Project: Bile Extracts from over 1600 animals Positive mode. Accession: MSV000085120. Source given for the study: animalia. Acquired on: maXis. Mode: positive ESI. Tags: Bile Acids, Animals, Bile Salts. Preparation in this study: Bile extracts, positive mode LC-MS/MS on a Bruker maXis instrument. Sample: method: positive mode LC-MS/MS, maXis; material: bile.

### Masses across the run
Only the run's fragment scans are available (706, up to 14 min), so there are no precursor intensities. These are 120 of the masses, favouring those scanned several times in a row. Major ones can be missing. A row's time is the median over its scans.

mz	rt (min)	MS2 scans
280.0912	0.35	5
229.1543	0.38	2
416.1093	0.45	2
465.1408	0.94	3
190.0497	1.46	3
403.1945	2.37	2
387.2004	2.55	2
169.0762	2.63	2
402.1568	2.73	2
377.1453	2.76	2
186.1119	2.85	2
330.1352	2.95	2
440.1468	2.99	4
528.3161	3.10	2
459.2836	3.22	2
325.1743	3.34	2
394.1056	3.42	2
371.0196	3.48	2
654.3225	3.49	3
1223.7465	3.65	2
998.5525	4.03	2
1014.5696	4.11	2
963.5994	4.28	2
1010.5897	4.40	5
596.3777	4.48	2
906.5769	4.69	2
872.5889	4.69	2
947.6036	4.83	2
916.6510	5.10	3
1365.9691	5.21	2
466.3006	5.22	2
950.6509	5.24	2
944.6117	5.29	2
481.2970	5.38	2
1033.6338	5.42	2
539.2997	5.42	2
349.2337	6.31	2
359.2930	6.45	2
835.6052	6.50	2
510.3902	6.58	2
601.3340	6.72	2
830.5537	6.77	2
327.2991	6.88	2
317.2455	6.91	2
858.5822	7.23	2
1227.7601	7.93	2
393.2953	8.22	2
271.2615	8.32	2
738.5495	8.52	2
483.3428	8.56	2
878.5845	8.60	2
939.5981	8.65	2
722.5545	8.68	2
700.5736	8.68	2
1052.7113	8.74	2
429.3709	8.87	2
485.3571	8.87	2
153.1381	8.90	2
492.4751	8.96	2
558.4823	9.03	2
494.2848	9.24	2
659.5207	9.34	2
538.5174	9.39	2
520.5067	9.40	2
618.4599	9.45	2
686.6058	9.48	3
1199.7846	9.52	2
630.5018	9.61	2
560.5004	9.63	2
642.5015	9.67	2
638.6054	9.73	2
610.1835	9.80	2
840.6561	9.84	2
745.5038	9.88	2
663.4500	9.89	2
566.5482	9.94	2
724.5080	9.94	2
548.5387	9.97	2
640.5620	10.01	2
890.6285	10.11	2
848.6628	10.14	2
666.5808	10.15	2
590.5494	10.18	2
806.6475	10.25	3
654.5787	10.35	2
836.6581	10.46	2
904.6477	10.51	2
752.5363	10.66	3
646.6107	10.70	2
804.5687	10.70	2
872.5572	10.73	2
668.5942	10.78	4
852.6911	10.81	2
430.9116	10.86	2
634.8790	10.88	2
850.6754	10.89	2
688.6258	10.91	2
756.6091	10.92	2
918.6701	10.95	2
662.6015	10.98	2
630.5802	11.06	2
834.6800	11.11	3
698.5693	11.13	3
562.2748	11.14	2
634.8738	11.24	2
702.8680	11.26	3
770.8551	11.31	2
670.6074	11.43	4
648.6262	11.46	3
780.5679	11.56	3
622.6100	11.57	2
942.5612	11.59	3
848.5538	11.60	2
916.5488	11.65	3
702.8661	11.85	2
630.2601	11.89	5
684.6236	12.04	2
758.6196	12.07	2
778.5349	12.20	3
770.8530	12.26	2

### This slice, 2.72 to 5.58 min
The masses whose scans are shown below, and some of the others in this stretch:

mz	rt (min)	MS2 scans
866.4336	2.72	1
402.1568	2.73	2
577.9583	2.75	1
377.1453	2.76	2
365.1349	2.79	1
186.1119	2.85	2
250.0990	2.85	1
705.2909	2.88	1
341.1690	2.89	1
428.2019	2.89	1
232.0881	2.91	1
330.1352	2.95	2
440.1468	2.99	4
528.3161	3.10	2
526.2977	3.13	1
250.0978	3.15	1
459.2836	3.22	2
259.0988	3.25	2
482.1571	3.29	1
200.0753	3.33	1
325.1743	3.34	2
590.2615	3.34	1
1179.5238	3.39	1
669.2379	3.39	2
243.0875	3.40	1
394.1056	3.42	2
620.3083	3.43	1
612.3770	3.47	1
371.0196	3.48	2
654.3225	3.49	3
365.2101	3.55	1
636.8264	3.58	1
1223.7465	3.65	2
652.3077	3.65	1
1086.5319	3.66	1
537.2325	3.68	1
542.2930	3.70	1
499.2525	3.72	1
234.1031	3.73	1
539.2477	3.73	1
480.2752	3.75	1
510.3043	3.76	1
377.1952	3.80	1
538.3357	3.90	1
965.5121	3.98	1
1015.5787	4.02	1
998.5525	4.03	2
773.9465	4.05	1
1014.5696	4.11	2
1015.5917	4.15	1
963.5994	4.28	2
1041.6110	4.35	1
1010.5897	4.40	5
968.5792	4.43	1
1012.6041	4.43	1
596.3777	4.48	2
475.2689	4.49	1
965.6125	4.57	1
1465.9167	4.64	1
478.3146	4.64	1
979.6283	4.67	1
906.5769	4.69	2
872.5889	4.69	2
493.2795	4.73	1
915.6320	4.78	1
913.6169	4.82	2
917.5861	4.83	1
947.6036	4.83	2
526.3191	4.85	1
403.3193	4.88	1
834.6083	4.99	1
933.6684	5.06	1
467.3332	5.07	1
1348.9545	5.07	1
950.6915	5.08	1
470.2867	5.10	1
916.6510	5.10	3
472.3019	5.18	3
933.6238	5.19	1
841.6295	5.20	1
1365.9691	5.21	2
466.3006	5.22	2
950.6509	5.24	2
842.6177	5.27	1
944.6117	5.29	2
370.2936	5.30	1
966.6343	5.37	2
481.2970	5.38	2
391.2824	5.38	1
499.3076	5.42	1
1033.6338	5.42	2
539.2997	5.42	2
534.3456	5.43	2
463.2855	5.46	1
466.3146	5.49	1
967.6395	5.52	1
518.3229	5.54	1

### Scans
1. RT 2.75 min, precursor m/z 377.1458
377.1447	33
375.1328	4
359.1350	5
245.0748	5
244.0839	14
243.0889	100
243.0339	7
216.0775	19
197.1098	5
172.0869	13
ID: [M+H]+ of C17H20N4O6, probably Riboflavin, Cc1cc2nc3c(=O)[nH]c(=O)nc-3n(CC(O)C(O)C(O)CO)c2cc1C. Class: Pteridines and derivatives.
Assigned peaks:
377.1447 C17H21N4O6+ (precursor)
359.1350 C17H19N4O5+ (H2O lost)
245.0748 C9H13N2O6+ (C8H8N2 lost)
244.0839 C16H10N3+
243.0339 C7H7N4O6+ (C10H14 lost)
172.0869 C10H10N3+
Chance of each structure for C17H20N4O6 [M+H]+:
Riboflavin, Cc1cc2nc3c(=O)[nH]c(=O)nc-3n(CC(O)C(O)C(O)CO)c2cc1C: 81%
Cc1cc2nc3[nH]c(=O)n(CC(O)C(O)C(O)CO)c(=O)c3nc2cc1C: 6%
Cc1ccc2c(nc3c(=O)[nH]c(=O)nc-3n2CC(O)C(O)C(O)CO)c1C: 3%
Cc1ccc2nc3c(=O)[nH]c(=O)nc-3n(CC(O)C(O)C(O)CO)c2c1C: 3%
something else: 7%

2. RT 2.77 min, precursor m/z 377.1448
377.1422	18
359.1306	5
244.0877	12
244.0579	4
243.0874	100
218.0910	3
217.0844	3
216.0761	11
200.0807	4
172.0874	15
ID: C17H20N4O6, [M+H]+: Riboflavin or an isomer (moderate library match). c1(=O)nc2n(CC(O)C(O)C(O)CO)c3cc(C)c(C)cc3nc-2c(=O)[nH]1. (Pteridines and derivatives).
Assigned peaks:
377.1422 C17H21N4O6+ (precursor)
359.1306 C17H19N4O5+ (H2O lost)
243.0874 C12H11N4O2+ (C5H10O4 lost)
200.0807 C11H10N3O+ (C6H11NO5 lost)

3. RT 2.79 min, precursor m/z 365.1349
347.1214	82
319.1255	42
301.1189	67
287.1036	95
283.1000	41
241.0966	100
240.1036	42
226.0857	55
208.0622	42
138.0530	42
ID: Best ion formula, uncertain: C17H21N2O7+. This ion alone may not settle the call.
Assigned peaks:
347.1214 C17H19N2O6+ (H2O lost)
319.1255 C16H19N2O5+ (CH2O2 lost)
301.1189 C16H17N2O4+ (CH2O2 + H2O lost)
287.1036 C15H15N2O4+ (C2H6O3 lost)
241.0966 C14H13N2O2+ (C3H8O5 lost)
226.0857 C14H12NO2+ (C3H9NO5 lost)
138.0530 C7H8NO2+

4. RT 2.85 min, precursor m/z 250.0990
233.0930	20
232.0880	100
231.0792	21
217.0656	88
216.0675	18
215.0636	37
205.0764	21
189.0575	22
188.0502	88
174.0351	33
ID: Ion C12H16N3OS+; neutral C12H15N3OS, RDBE 7; structure open.
Assigned peaks:
232.0880 C12H14N3S+ (H2O lost)
215.0636 C12H11N2S+ (H2O + NH3 lost)
205.0764 C11H13N2S+ (CH3NO lost)
188.0502 C11H10NS+ (CH6N2O lost)
174.0351 C10H8NS+ (C2H8N2O lost)

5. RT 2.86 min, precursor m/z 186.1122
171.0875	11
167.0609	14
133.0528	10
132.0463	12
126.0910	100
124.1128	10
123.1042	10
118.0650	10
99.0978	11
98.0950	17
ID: C9H16NO3+; most likely C9H15NO3 as [M+H]+. No structure assigned.
Assigned peaks:
126.0910 C7H12NO+ (C2H4O2 lost)
124.1128 C8H14N+ (CH2O3 lost)
118.0650 C8H8N+
98.0950 C6H12N+ (C3H4O3 lost)

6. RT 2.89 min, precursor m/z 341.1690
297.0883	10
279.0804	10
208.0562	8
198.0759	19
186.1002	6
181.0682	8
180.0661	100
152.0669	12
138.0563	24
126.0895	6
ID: Candidate ion formulas, none certain: C16H25N2O6+ 0.10. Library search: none.

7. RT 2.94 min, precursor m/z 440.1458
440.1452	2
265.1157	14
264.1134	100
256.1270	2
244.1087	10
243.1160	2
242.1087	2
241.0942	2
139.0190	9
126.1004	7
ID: Mass differences fit C6H8O6 to 264.1134. Candidate ion formulas, none certain: C19H26N3O7S+ 0.12. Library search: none.

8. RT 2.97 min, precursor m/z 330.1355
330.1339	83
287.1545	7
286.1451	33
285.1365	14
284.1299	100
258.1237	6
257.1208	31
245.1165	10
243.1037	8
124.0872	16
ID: Mass differences fit CO2 to 286.1451, CH2O2 to 284.1299. No formula scored well. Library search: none.

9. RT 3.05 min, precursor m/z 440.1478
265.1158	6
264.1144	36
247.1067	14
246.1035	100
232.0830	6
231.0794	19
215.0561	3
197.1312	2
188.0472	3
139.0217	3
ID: Mass differences fit C6H8O6 to 264.1144. Candidate ion formulas, none certain: C19H26N3O7S+ 0.17. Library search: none.

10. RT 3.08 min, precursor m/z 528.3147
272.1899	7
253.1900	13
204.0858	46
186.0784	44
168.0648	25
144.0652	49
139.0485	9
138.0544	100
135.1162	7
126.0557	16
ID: Best ion formula, uncertain: C27H46NO9+.
Assigned peaks:
204.0858 C8H14NO5+
168.0648 C8H10NO3+
144.0652 C6H10NO3+
138.0544 C7H8NO2+
135.1162 C10H15+
126.0557 C6H8NO2+

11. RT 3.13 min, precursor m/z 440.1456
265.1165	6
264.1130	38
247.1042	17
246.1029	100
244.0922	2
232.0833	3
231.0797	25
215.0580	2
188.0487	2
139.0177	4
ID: Mass differences fit C6H8O6 to 264.1130. Candidate ion formulas, none certain: C21H27ClNO7+ 0.19; C19H26N3O7S+ 0.15. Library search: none.

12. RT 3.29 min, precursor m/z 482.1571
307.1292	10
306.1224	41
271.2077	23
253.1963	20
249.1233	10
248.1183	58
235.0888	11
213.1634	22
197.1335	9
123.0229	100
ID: Mass differences fit C6H8O6 to 306.1224. No formula scored well. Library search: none.

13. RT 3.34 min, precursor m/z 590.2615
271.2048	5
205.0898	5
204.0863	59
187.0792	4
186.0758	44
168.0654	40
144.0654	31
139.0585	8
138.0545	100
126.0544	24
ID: Ion formula C27H44NO11S+; adduct and structure open.
Assigned peaks:
204.0863 C8H14NO5+
186.0758 C8H12NO4+
168.0654 C8H10NO3+
144.0654 C6H10NO3+
138.0545 C7H8NO2+
126.0544 C6H8NO2+

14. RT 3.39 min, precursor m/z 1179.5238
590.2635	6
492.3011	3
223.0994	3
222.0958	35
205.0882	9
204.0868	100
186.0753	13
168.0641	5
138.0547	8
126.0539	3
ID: Best ion formula, uncertain: C54H87N2O22S2+. This ion alone may not settle the call.
Assigned peaks:
186.0753 C8H12NO4+
168.0641 C8H10NO3+
138.0547 C7H8NO2+

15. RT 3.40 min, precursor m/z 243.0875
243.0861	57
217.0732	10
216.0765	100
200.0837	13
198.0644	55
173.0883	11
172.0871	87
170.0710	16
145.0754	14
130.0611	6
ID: [M+H]+ of lumichrome (C12H10N4O2); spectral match. Cc1cc2nc3[nH]c(=O)[nH]c(=O)c3nc2cc1C.
Assigned peaks:
243.0861 C12H11N4O2+ (precursor)
216.0765 C11H10N3O2+ (HCN lost)
198.0644 C11H8N3O+ (CH3NO lost)
172.0871 C10H10N3+ (C2HNO2 lost)
170.0710 C10H8N3+ (C2H3NO2 lost)
145.0754 C9H9N2+ (C3H2N2O2 lost)

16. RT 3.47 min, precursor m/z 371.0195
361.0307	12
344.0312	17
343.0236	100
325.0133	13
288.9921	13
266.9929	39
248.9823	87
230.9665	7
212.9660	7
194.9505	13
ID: Mass differences fit CO to 343.0236, CH2O2 to 325.0133. No formula scored well. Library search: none.

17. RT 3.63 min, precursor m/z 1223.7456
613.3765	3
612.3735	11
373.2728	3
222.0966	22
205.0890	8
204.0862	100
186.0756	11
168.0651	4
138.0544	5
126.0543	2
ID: Best ion formula, uncertain: C64H107N2O20+. This ion alone may not settle the call.
Assigned peaks:
222.0966 C8H16NO6+
204.0862 C8H14NO5+
186.0756 C8H12NO4+
138.0544 C7H8NO2+

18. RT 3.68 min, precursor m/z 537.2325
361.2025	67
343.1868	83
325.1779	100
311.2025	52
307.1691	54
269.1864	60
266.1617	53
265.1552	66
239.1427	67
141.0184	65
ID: Best ion formula, uncertain: C27H37O11+.
Assigned peaks:
361.2025 C21H29O5+ (C6H8O6 lost)
343.1868 C21H27O4+ (C6H10O7 lost)
325.1779 C21H25O3+
307.1691 C21H23O2+
269.1864 C19H25O+
265.1552 C19H21O+
239.1427 C17H19O+
141.0184 C6H5O4+

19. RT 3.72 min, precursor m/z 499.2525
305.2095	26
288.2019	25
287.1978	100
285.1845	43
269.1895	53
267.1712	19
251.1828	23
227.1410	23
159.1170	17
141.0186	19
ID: Best ion formula, uncertain: C25H39O10+.
Assigned peaks:
305.2095 C19H29O3+ (C6H10O7 lost)
287.1978 C19H27O2+
285.1845 C19H25O2+
269.1895 C19H25O+
267.1712 C19H23O+
251.1828 C12H27O5+
227.1410 C16H19O+
159.1170 C12H15+
141.0186 C6H5O4+

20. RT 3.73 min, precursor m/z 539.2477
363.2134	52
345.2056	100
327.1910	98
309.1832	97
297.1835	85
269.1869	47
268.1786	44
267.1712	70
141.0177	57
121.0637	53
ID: [M+H]+ of C27H38O11; a weak lead is cortisol 21-glucuronide, CC12CCC(=O)C=C1CCC1C2C(O)CC2(C)C1CCC2(O)C(=O)COC1OC(C(=O)O)C(O)C(O)C1O or something close to it. Class: Steroids and steroid derivatives.
Assigned peaks:
363.2134 C21H31O5+ (C6H8O6 lost)
345.2056 C21H29O4+ (C6H10O7 lost)
327.1910 C21H27O3+
309.1832 C21H25O2+
297.1835 C20H25O2+
269.1869 C19H25O+
267.1712 C19H23O+
141.0177 C6H5O4+
121.0637 C8H9O+
Chance of each structure for C27H38O11 [M+H]+:
cortisol 21-glucuronide, CC12CCC(=O)C=C1CCC1C2C(O)CC2(C)C1CCC2(O)C(=O)COC1OC(C(=O)O)C(O)C(O)C1O: 23%
CC12CCC(=O)C=C1CCC1C2C(O)CC2(C)C1CCC2(O)C(=O)COC(=O)C1OC(O)C(O)C(O)C1O: 19%
something else: 58%

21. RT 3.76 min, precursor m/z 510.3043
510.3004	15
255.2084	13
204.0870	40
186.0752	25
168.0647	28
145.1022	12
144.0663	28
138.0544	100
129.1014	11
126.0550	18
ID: Best ion formula, uncertain: C27H44NO8+.
Assigned peaks:
510.3004 C27H44NO8+ (precursor)
255.2084 C19H27+
204.0870 C8H14NO5+
186.0752 C8H12NO4+
168.0647 C8H10NO3+
144.0663 C6H10NO3+
138.0544 C7H8NO2+
126.0550 C6H8NO2+

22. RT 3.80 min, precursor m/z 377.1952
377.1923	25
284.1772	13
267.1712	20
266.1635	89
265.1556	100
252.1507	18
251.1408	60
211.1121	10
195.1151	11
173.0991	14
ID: C21H29O6+; most likely C21H28O6 as [M+H]+. No structure assigned. This scan alone may not settle the call.
Assigned peaks:
377.1923 C21H29O6+ (precursor)
267.1712 C19H23O+ (C2H6O5 lost)
265.1556 C19H21O+
251.1408 C18H19O+
211.1121 C15H15O+ (C6H14O5 lost)
195.1151 C15H15+ (C6H14O6 lost)
Chance of each structure for C21H28O6 [M+H]+:
CC12C=CC(=O)C=C1CCC1C2C(O)CC2(C)C1CCC2(O)C(=O)C(O)O: 23%
16alpha-Hydroxyprednisolone, CC12C=CC(=O)C=C1CCC1C2C(O)CC2(C)C1CC(O)C2(O)C(=O)CO: 8%
CC12C=CC(=O)C=C1CCC1C2C(O)CC2(C)C(O)(C(=O)CO)CCC12O: 3%
6beta-hydroxyprednisolone, CC12C=CC(=O)C=C1C(O)CC1C2C(O)CC2(C)C1CCC2(O)C(=O)CO: 3%
something else: 63%

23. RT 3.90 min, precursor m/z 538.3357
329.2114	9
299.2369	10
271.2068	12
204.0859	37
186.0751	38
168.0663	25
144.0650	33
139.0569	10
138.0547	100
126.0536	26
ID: C29H48NO8+; most likely C29H47NO8 as [M+H]+. No structure assigned.
Assigned peaks:
329.2114 C21H29O3+
299.2369 C21H31O+
271.2068 C19H27O+
204.0859 C8H14NO5+
186.0751 C8H12NO4+
168.0663 C8H10NO3+
144.0650 C6H10NO3+
138.0547 C7H8NO2+
126.0536 C6H8NO2+

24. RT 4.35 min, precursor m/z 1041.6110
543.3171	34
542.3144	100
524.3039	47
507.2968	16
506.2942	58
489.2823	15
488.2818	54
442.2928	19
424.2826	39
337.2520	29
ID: Best ion formula, uncertain: C54H93N2O13S2+. This ion alone may not settle the call.

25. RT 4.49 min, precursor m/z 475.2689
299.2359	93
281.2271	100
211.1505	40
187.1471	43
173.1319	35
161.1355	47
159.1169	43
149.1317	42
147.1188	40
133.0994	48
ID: Best ion formula, uncertain: C27H39O7+.
Assigned peaks:
299.2359 C21H31O+ (C6H8O6 lost)
281.2271 C21H29+ (C6H10O7 lost)
187.1471 C14H19+
173.1319 C13H17+
159.1169 C12H15+
149.1317 C11H17+
133.0994 C10H13+

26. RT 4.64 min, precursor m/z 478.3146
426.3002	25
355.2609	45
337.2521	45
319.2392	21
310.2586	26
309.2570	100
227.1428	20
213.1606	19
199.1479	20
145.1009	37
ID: Best ion formula, uncertain: C27H44NO6+.
Assigned peaks:
355.2609 C24H35O2+ (C3H9NO4 lost)
337.2521 C24H33O+
319.2392 C24H31+
309.2570 C23H33+ (C4H11NO6 lost)
227.1428 C16H19O+
213.1606 C16H21+
199.1479 C15H19+
145.1009 C11H13+
Chance of each structure for C27H43NO6 [M+H]+:
CC(CCC(=O)NC(CO)C(=O)O)C1CCC2C3CCC4CC(O)CCC4(C)C3CC(=O)C12C (in silico): 9%
CC(CCC(=C=O)NCC(=O)O)C1CCC2C3C(O)CC4CC(O)CCC4(C)C3CC(O)C12C: 4%
something else: 87%

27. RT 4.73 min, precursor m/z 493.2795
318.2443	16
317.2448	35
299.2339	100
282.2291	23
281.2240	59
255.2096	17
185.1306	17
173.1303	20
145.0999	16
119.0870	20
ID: Best ion formula, uncertain: C27H41O8+.
Assigned peaks:
317.2448 C21H33O2+ (C6H8O6 lost)
299.2339 C21H31O+ (C6H10O7 lost)
281.2240 C21H29+
255.2096 C19H27+
185.1306 C14H17+
173.1303 C13H17+
145.0999 C11H13+

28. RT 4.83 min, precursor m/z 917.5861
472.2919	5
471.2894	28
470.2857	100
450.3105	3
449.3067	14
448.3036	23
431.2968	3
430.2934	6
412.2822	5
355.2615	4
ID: Best ion formula, uncertain: C52H82N2NaO10+.

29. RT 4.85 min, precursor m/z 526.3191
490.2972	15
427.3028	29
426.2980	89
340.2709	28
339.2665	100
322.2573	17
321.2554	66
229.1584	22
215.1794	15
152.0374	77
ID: Best ion formula, uncertain: C28H48NO6S+.
Assigned peaks:
490.2972 C28H44NO4S+ (2 H2O lost)
229.1584 C16H21O+
215.1794 C16H23+
152.0374 C4H10NO3S+

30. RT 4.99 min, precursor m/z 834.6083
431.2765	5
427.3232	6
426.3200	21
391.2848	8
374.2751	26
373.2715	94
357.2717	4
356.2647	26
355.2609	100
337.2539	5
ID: Ion formula C48H84NO10+; adduct and structure open. Class: Steroids and steroid derivatives.
Assigned peaks:
431.2765 C26H39O5+
426.3200 C24H44NO5+
373.2715 C24H37O3+
355.2609 C24H35O2+

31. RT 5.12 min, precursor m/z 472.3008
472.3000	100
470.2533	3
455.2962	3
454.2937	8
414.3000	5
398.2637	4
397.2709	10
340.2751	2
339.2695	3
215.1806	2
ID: [M+Na]+ of C26H43NO5, probably glycodeoxycholic acid, CC(CCC(=O)NCC(=O)O)C1CCC2C3CCC4CC(O)CCC4(C)C3CC(O)C12C.
Assigned peaks:
472.3000 C26H43NNaO5+ (precursor)
454.2937 C26H41NNaO4+ (H2O lost)
414.3000 C26H40NO3+
339.2695 C24H35O+
Chance of each structure for C26H43NO5 [M+Na]+:
glycodeoxycholic acid, CC(CCC(=O)NCC(=O)O)C1CCC2C3CCC4CC(O)CCC4(C)C3CC(O)C12C: 81%
something else: 19%

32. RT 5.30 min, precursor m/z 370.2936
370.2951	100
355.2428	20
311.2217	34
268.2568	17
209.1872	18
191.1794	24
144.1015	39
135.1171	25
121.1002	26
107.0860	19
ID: Best ion formula, uncertain: C21H40NO4+.
Assigned peaks:
370.2951 C21H40NO4+ (precursor)
311.2217 C18H31O4+ (C3H9N lost)
209.1872 C14H25O+ (C7H15NO3 lost)
191.1794 C14H23+ (C7H17NO4 lost)
144.1015 C7H14NO2+
135.1171 C10H15+
121.1002 C9H13+
107.0860 C8H11+

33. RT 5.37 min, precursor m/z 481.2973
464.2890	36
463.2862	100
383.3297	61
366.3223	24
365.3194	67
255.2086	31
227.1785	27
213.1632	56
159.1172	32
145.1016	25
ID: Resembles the [M+H-2H2O]+ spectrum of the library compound (CC(CCCC(C)(O)COS(=O)(=O)O)C1CCC2C3C(O)CC4CC(O)CCC4(C)C3CC(O)C12C, m/z 497.2931); the precursor differs by -O. That gives C27H45O5S+. The link is tentative.
Assigned peaks:
463.2862 C27H43O4S+ (H2O lost)
383.3297 C27H43O+ (H2O4S lost)
365.3194 C24H45S+ (C3O5 lost)
255.2086 C19H27+
227.1785 C17H23+
213.1632 C16H21+
159.1172 C12H15+
145.1016 C11H13+

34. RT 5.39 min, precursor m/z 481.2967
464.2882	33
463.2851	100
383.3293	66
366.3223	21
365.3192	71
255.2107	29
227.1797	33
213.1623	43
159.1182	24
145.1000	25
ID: Level 3: related to the [M+H-2H2O]+ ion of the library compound, CC(CCCC(C)(O)COS(=O)(=O)O)C1CCC2C3C(O)CC4CC(O)CCC4(C)C3CC(O)C12C, with -O (-15.9949 Da). That gives C27H45O5S+. The scaffold is a hypothesis.
Assigned peaks:
463.2851 C27H43O4S+ (H2O lost)
383.3293 C27H43O+ (H2O4S lost)
365.3192 C24H45S+ (C3O5 lost)
213.1623 C16H21+
159.1182 C9H19S+
145.1000 C11H13+

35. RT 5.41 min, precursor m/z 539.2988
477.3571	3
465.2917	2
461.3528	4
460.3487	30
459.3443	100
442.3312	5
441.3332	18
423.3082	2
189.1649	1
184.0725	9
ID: C27H48NaO7S+; most likely C27H48O7S as [M+Na]+. No structure assigned. Class: Steroids and steroid derivatives.
Assigned peaks:
459.3443 C27H48NaO4+ (SO3 lost)
441.3332 C27H46NaO3+ (H2O4S lost)

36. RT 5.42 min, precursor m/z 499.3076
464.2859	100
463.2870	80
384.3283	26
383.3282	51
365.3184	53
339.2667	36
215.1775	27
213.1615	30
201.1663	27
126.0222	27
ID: Best ion formula, uncertain: C27H47O6S+. Class: Steroids and steroid derivatives.
Assigned peaks:
463.2870 C27H43O4S+ (2 H2O lost)
365.3184 C24H45S+ (C3H2O6 lost)
215.1775 C16H23+
213.1615 C16H21+
201.1663 C12H25S+

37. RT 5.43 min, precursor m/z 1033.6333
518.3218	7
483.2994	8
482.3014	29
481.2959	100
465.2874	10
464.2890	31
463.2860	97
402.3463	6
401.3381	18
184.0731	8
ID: Best ion formula, uncertain: C54H97O14S2+. Class: Steroids and steroid derivatives.
Assigned peaks:
401.3381 C27H45O2+

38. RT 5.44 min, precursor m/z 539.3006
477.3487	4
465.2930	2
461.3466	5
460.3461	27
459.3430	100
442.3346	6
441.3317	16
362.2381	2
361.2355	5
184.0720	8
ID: C27H48NaO7S+; most likely C27H48O7S as [M+Na]+. No structure assigned. Class: Steroids and steroid derivatives.
Assigned peaks:
459.3430 C27H48NaO4+ (SO3 lost)
441.3317 C27H46NaO3+ (H2O4S lost)

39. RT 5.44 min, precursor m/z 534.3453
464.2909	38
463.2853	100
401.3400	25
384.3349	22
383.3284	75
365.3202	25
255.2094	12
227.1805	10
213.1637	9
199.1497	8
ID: Comes out with scan 35, and the two masses fit one molecule, C27H48O7S, as [M+Na]+ there and [M+NH4]+ here. That would make the ion C27H52NO7S+.
Assigned peaks:
463.2853 C27H43O4S+
401.3400 C24H49O2S+ (C3H3NO5 lost)
383.3284 C24H47OS+ (C3H5NO6 lost)
365.3202 C24H45S+ (C3H7NO7 lost)
255.2094 C19H27+
227.1805 C14H27S+
213.1637 C16H21+
199.1497 C12H23S+

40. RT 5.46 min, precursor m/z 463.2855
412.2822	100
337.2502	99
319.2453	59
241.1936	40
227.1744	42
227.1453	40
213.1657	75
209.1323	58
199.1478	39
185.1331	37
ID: Best ion formula, uncertain: C27H43O4S+. Possibly formed in the source.
Assigned peaks:
337.2502 C24H33O+
319.2453 C21H35S+ (C6H8O4 lost)
241.1936 C18H25+
227.1453 C13H23OS+
213.1657 C13H25S+
209.1323 C16H17+
199.1478 C15H19+

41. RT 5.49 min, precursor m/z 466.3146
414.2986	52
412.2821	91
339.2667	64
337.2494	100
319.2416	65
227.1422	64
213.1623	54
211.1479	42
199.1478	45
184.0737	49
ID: [M+H]+ of C26H43NO6. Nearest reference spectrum glycocholic acid, C(=O)(O)CNC(=O)CCC(C)C1CCC2C3C(O)CC4CC(O)CCC4(C)C3CC(O)C12C; the fit is partial, so an isomer is as likely.
Assigned peaks:
412.2821 C26H38NO3+ (3 H2O lost)
337.2494 C24H33O+
319.2416 C24H31+
227.1422 C16H19O+
213.1623 C16H21+
211.1479 C16H19+
199.1478 C15H19+

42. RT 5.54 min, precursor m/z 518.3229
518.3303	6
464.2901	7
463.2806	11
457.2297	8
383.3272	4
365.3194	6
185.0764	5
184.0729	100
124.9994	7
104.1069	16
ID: Likely the lipid LPC 18:3 (C26H48NO7P, [M+H]+).
Assigned peaks:
464.2901 C26H43NO4P+ (3 H2O lost)
463.2806 C23H44O7P+ (C3H5N lost)
124.9994 C2H6O4P+
104.1069 C5H14NO+

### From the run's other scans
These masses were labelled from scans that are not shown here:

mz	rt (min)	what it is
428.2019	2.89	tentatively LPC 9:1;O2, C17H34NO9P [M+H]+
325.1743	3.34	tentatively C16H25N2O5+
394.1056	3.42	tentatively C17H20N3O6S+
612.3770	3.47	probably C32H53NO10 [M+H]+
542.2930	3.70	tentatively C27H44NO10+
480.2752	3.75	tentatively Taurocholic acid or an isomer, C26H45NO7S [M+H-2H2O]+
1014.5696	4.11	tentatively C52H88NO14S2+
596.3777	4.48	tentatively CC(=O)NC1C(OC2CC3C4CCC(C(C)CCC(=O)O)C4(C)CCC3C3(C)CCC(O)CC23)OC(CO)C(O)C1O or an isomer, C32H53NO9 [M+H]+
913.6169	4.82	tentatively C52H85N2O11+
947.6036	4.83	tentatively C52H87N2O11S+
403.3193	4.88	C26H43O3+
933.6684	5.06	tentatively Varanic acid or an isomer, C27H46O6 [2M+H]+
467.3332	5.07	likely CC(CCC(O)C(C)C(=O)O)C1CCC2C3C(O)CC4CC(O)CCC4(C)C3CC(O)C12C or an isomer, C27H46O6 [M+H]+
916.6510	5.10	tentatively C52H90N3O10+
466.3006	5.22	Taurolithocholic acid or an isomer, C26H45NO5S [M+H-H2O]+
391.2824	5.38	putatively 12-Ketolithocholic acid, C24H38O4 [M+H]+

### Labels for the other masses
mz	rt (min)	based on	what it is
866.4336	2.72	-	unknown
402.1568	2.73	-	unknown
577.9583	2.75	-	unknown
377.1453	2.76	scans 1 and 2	likely Riboflavin, C17H20N4O6 [M+H]+
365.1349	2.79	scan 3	tentatively C17H21N2O7+
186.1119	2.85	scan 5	probably C9H15NO3 [M+H]+
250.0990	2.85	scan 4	C12H16N3OS+
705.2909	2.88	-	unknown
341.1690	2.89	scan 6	unknown
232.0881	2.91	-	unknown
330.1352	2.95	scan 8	unknown
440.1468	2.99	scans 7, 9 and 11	unknown
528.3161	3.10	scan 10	tentatively C27H46NO9+
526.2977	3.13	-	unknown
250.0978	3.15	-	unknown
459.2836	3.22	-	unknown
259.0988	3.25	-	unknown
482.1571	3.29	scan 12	unknown
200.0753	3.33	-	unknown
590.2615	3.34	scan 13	C27H44NO11S+
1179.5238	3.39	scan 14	tentatively C54H87N2O22S2+
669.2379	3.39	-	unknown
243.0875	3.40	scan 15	putatively lumichrome, C12H10N4O2 [M+H]+
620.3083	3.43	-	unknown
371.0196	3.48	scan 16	unknown
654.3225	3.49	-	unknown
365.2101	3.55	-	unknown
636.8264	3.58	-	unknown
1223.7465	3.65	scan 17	tentatively C64H107N2O20+
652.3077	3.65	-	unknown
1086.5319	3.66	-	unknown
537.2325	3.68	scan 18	tentatively C27H37O11+
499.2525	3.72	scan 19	tentatively C25H39O10+
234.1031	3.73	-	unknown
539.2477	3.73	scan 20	tentatively cortisol 21-glucuronide or an isomer, C27H38O11 [M+H]+
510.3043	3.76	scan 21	tentatively C27H44NO8+
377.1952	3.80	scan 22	probably C21H28O6 [M+H]+
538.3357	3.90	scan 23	probably C29H47NO8 [M+H]+
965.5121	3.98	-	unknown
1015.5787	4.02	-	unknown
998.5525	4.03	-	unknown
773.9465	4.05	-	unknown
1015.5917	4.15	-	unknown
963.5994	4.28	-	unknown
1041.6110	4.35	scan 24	tentatively C54H93N2O13S2+
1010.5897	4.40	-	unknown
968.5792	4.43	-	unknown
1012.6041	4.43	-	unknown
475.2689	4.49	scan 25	tentatively C27H39O7+
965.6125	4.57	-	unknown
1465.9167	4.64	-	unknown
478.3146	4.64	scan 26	tentatively C27H44NO6+
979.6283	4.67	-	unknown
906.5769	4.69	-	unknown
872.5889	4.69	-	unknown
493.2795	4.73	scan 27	tentatively C27H41O8+
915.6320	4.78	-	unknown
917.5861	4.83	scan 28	tentatively C52H82N2NaO10+
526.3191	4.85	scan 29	tentatively C28H48NO6S+
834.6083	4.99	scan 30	C48H84NO10+
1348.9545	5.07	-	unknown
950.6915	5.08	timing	probably [2M+NH4]+ of the molecule that gives 467.3332 (C27H46O6)
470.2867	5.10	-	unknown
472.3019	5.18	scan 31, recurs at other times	likely glycodeoxycholic acid, C26H43NO5 [M+Na]+ (perhaps background, or a peak's tail)
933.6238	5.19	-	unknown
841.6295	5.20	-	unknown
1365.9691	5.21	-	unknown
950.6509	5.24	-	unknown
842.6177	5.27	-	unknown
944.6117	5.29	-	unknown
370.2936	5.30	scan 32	tentatively C21H40NO4+
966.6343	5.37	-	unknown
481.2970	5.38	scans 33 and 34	C27H45O5S+
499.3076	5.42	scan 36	tentatively C27H47O6S+
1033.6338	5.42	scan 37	tentatively C54H97O14S2+
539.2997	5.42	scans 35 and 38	probably C27H48O7S [M+Na]+
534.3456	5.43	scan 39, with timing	probably [M+NH4]+ of the molecule that gives 539.2997 (C27H48O7S)
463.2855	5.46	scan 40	tentatively C27H43O4S+
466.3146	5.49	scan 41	tentatively glycocholic acid or an isomer, C26H43NO6 [M+H]+
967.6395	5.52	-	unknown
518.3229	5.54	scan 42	likely LPC 18:3, C26H48NO7P [M+H]+

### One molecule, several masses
- At 5.07 min, 2 masses probably come from one molecule, likely CC(CCC(O)C(C)C(=O)O)C1CCC2C3C(O)CC4CC(O)CCC4(C)C3CC(O)C12C or an isomer (C27H46O6): 467.3332 [M+H]+ and 950.6915 [2M+NH4]+.
- At 5.42 min, 2 masses probably come from one molecule, C27H48O7S: 539.2997 [M+Na]+ and 534.3456 [M+NH4]+.